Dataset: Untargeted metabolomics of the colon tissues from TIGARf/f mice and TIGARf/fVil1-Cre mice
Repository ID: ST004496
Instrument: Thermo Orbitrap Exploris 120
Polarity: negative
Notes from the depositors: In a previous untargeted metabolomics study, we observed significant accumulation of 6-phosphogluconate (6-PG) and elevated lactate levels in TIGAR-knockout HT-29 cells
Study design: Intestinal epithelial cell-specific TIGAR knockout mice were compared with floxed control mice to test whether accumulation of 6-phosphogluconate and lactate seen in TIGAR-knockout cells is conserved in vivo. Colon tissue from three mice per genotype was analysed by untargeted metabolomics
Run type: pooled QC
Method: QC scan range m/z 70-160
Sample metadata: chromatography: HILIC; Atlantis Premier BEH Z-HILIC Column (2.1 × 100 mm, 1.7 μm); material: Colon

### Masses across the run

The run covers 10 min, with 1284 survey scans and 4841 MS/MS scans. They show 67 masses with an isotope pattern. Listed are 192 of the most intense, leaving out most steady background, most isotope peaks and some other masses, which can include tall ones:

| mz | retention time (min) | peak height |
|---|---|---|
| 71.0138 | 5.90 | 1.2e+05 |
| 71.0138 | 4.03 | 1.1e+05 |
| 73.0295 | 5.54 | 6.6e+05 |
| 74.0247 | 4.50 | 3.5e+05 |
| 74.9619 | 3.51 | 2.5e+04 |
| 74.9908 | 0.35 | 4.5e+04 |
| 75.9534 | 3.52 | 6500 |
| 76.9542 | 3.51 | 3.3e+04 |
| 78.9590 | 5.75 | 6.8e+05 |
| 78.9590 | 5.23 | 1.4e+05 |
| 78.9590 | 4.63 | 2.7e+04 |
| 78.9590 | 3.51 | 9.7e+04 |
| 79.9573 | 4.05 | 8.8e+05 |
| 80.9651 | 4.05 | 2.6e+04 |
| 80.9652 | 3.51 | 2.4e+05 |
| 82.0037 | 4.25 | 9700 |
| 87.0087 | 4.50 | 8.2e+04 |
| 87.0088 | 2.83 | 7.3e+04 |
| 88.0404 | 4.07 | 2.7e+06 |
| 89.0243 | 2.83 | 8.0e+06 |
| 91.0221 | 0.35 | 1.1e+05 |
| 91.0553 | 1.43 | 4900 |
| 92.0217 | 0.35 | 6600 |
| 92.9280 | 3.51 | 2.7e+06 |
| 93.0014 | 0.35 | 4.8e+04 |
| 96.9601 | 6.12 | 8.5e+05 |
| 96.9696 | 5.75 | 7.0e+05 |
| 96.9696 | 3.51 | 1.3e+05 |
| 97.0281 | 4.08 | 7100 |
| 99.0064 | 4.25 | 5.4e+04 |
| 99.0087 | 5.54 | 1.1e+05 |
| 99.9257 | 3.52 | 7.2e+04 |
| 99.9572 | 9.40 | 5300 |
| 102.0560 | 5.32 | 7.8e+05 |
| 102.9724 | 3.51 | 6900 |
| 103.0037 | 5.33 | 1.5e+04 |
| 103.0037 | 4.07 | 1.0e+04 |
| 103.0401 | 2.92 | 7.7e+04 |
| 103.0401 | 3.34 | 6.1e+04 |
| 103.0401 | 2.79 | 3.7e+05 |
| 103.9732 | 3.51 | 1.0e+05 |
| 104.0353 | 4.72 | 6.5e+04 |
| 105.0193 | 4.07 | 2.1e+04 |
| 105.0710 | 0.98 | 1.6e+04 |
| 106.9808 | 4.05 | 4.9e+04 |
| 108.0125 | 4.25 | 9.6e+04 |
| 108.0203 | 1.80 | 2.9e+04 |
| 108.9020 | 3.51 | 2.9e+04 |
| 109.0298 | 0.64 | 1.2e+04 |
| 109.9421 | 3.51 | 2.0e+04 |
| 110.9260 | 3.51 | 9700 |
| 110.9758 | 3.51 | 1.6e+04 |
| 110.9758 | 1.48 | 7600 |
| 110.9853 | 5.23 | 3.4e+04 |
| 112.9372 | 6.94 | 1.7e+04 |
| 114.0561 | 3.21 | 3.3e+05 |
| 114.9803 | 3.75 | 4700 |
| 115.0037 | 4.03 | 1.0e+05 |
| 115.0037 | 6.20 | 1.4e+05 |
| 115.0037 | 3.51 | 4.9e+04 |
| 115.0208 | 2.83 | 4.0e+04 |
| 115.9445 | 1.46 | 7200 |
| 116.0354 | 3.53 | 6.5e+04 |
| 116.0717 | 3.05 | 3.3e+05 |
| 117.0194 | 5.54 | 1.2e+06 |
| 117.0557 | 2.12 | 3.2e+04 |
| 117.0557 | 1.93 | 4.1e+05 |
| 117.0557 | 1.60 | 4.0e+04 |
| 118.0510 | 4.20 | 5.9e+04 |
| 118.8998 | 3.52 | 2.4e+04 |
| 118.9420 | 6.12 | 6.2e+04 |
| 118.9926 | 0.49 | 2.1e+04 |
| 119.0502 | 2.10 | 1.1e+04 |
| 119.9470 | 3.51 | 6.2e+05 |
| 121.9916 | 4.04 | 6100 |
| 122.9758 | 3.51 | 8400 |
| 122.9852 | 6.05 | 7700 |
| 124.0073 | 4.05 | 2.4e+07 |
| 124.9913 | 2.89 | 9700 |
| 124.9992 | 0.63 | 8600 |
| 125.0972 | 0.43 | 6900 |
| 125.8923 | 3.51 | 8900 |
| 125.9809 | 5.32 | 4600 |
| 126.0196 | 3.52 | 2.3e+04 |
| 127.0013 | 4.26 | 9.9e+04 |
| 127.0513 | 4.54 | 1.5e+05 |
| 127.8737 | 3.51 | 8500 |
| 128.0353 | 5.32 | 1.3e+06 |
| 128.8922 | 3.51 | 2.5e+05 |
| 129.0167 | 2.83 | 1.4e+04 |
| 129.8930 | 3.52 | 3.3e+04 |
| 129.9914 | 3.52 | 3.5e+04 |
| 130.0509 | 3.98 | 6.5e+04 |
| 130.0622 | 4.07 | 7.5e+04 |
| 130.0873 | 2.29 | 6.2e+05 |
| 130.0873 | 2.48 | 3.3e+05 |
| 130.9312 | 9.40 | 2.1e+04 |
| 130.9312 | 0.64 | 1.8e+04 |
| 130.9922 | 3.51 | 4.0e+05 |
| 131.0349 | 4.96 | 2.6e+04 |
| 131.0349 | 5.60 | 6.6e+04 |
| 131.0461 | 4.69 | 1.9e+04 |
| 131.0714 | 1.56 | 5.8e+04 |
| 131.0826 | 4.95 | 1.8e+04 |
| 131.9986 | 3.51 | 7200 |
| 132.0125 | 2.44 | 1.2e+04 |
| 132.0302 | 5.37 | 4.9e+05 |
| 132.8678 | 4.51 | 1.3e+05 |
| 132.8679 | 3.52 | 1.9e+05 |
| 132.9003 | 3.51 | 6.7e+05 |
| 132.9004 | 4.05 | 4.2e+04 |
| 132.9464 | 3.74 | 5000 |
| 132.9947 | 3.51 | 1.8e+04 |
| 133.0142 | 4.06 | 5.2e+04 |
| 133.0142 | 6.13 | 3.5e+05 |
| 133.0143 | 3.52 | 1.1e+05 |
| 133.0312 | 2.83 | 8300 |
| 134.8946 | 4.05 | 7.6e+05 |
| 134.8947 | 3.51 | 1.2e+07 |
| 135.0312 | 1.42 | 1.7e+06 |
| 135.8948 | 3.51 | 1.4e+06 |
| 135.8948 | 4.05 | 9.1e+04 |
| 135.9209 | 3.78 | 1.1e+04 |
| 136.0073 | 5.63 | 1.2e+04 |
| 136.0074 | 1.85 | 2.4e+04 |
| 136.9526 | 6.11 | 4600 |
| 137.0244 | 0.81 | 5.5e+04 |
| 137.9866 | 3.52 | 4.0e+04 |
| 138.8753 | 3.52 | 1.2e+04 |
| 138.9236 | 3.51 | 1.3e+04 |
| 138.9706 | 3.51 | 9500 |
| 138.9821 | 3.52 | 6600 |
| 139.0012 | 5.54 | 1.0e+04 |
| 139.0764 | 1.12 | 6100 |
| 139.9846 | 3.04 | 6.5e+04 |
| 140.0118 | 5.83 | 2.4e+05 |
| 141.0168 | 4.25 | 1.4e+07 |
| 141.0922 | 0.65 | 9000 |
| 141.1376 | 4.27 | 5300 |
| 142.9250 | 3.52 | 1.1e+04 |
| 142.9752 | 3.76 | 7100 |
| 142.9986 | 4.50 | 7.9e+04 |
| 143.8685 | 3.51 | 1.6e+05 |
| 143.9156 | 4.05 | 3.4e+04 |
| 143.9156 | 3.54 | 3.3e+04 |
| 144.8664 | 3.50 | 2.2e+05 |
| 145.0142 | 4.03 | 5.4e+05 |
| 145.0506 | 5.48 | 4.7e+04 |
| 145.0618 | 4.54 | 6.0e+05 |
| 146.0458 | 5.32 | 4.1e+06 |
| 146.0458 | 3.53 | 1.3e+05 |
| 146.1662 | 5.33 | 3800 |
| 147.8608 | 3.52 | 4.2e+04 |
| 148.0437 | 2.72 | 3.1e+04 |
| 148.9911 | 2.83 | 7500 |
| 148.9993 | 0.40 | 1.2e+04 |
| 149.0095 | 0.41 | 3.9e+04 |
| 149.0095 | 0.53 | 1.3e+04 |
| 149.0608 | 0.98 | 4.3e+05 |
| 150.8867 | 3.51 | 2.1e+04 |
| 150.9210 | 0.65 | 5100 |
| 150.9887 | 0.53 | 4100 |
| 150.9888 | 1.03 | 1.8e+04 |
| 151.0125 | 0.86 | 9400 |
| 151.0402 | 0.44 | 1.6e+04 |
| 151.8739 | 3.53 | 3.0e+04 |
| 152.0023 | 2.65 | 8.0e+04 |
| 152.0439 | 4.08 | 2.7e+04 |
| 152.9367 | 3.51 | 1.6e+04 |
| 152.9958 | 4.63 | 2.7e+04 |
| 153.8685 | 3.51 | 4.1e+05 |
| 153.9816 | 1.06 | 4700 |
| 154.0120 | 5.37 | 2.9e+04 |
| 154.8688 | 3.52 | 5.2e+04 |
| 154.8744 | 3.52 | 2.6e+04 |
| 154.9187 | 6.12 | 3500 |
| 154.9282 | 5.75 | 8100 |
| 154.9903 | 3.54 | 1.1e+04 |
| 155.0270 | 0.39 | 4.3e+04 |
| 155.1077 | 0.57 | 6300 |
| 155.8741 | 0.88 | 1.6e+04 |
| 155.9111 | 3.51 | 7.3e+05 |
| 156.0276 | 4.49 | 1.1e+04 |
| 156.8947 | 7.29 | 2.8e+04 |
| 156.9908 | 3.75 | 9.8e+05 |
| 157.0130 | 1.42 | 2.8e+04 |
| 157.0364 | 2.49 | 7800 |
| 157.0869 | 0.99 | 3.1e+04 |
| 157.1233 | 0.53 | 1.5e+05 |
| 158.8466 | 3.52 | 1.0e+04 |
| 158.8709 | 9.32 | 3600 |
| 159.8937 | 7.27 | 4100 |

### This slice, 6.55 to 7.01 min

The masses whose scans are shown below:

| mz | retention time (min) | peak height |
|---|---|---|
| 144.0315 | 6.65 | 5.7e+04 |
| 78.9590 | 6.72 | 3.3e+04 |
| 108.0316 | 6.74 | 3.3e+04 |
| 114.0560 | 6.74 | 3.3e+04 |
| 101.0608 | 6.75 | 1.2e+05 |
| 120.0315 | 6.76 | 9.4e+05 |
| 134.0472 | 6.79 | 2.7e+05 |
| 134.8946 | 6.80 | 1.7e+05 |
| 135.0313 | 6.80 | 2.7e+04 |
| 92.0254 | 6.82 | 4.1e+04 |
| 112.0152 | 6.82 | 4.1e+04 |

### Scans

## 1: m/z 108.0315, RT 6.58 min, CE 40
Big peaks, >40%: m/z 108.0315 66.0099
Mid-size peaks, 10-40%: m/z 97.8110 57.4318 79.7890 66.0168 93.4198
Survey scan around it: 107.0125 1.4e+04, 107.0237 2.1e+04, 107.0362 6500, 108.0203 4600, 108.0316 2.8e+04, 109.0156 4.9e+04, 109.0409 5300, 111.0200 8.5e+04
[M-H]- of C3H3N5; best candidate, uncertain: 1,2-dicyanoguanidine, N#CN=C(N)NC#N.

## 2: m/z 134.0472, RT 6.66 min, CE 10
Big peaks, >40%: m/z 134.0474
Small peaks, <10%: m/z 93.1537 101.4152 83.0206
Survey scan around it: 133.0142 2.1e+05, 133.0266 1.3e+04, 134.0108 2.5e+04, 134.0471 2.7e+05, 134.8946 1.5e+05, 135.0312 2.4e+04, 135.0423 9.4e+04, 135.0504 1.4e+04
The ion is C5H4N5-. This scan alone may not settle the call.

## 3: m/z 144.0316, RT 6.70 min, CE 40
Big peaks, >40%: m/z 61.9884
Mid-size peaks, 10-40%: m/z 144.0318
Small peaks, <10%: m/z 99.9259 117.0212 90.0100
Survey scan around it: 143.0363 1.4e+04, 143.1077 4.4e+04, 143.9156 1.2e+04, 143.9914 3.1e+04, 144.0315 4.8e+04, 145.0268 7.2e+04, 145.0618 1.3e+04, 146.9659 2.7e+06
Tentative composition C6H2N5-. Much of the strong signal is not assigned to this ion. The spectrum may be mixed.

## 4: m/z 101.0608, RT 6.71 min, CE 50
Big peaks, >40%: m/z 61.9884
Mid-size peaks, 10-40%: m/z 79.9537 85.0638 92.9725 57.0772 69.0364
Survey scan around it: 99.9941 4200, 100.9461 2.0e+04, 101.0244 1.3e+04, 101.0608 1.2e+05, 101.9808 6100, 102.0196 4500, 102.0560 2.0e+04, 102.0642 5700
Tentative composition C5H9O2-. Much of the strong signal is not assigned to this ion.

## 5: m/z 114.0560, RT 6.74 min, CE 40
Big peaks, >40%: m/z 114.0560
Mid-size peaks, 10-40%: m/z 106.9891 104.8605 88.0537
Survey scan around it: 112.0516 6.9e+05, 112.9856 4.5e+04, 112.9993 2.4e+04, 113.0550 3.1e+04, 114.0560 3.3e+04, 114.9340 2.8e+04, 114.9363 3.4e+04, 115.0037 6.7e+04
Tentative composition C5H8NO2-.

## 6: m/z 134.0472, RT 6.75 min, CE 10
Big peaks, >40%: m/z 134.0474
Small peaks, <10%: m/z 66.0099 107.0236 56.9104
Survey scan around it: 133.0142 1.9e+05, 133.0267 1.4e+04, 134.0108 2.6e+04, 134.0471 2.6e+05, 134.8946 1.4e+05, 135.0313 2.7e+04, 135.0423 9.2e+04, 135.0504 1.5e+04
The ion is C5H4N5-.

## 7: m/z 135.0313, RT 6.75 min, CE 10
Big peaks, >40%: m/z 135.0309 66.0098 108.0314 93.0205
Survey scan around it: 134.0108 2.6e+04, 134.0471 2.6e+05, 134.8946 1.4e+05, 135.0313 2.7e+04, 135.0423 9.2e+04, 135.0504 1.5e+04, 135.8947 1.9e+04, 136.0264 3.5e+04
The ion is C5H3N4O-.

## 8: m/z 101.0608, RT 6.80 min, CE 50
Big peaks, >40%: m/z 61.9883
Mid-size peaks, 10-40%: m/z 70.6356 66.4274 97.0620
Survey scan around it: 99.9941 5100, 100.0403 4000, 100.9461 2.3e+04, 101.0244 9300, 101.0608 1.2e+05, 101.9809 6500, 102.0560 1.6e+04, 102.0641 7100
Tentative composition C5H9O2-. This scan alone may not settle the call. Much of the strong signal is not assigned to this ion.

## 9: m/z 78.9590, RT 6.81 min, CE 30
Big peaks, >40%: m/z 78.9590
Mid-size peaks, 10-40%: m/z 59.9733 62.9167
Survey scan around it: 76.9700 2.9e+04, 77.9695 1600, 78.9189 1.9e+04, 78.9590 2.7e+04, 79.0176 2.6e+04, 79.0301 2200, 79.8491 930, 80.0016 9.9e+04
The ion is O3P-. Possibly formed in the source. The spectrum may be mixed.

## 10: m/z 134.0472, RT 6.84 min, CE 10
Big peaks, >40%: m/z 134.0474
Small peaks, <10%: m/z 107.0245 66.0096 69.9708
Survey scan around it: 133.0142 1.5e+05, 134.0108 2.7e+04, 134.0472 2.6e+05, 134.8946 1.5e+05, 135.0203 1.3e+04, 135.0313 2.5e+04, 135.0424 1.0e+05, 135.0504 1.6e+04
The ion is C5H4N5-.

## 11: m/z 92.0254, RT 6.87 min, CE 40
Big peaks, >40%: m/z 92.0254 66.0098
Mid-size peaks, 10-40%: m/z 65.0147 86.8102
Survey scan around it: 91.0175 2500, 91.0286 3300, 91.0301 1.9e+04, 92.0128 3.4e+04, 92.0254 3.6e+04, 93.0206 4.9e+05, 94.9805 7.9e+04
Likely formula C4H3N3 ([M-H]-, ion C4H2N3-).
Peak formulas, by exact mass: 65.0147 C3HN2- (HCN lost) | 92.0254 C4H2N3- precursor

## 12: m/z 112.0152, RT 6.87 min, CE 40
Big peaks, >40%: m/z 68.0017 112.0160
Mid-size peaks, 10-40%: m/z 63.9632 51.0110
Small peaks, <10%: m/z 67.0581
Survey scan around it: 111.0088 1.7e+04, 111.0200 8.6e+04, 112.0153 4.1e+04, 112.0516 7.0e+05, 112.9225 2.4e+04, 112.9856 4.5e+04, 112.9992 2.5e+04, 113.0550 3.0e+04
Likely formula C3H3N3O2 ([M-H]-, ion C3H2N3O2-). The spectrum may be mixed.
Peak formulas, by exact mass: 68.0017 C2N2O-• | 112.0160 C3H2N3O2- precursor
Ranked candidates for C3H3N3O2 [M-H]-: Nitroimidazole, O=[N+]([O-])c1ncc[nH]1, p=0.26 | 5-nitro-1H-imidazole, O=[N+]([O-])c1cnc[nH]1, p=0.05 | none of these, p=0.69

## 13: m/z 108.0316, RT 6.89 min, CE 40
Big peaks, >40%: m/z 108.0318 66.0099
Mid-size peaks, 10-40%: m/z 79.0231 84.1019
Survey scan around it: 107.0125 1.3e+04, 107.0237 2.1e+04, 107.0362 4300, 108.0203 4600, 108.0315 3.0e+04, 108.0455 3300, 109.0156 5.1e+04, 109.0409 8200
Likely formula C3H3N5 ([M-H]-, ion C3H2N5-).

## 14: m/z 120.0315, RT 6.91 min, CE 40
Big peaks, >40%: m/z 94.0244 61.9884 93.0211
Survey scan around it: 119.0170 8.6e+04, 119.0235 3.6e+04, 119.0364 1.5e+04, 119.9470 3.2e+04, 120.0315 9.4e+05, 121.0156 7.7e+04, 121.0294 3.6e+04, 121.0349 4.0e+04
The ion is C4H2N5-. This scan alone may not settle the call. Much of the strong signal is not assigned to this ion.

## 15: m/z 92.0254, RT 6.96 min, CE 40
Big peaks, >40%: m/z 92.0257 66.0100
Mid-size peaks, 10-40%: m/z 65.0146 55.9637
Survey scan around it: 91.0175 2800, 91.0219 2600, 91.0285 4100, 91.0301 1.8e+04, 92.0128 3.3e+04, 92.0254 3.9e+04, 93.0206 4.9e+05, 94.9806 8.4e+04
Likely formula C4H3N3 ([M-H]-, ion C4H2N3-).
Peak formulas, by exact mass: 65.0146 C3HN2- (HCN lost) | 92.0257 C4H2N3- precursor

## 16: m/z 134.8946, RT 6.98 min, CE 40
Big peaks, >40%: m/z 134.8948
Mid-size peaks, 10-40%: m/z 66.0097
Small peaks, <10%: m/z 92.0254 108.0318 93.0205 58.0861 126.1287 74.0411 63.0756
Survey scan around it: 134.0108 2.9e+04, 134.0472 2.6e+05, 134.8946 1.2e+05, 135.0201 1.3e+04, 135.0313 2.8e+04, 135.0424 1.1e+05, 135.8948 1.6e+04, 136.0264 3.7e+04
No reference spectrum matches. Formula: undetermined. The spectrum may be mixed.

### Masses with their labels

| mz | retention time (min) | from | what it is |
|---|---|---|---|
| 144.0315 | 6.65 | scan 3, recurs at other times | tentatively C6H2N5- (the spectrum may be mixed) (perhaps background, or a peak's tail) |
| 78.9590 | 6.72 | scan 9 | probably O3P- (the spectrum may be mixed) |
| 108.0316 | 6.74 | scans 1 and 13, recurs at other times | tentatively 1,2-dicyanoguanidine, C3H3N5 [M-H]- (perhaps background, or a peak's tail) |
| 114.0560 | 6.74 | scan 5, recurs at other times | tentatively C5H8NO2- (perhaps background, or a peak's tail) |
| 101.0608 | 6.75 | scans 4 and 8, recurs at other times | tentatively C5H9O2- (the spectrum may be mixed) (perhaps background, or a peak's tail) |
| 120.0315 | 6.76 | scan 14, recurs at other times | probably C4H2N5- (the spectrum may be mixed) (perhaps background, or a peak's tail) |
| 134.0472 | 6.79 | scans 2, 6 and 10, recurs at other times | probably C5H4N5- (perhaps background, or a peak's tail) |
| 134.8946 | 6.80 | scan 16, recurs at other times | not assigned (perhaps background, or a peak's tail) |
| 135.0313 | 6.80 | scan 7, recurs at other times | C5H3N4O- (perhaps background, or a peak's tail) |
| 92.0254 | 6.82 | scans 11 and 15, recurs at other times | probably C4H3N3 [M-H]- (perhaps background, or a peak's tail) |
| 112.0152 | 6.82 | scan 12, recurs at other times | probably C3H3N3O2 [M-H]- (the spectrum may be mixed) (perhaps background, or a peak's tail) |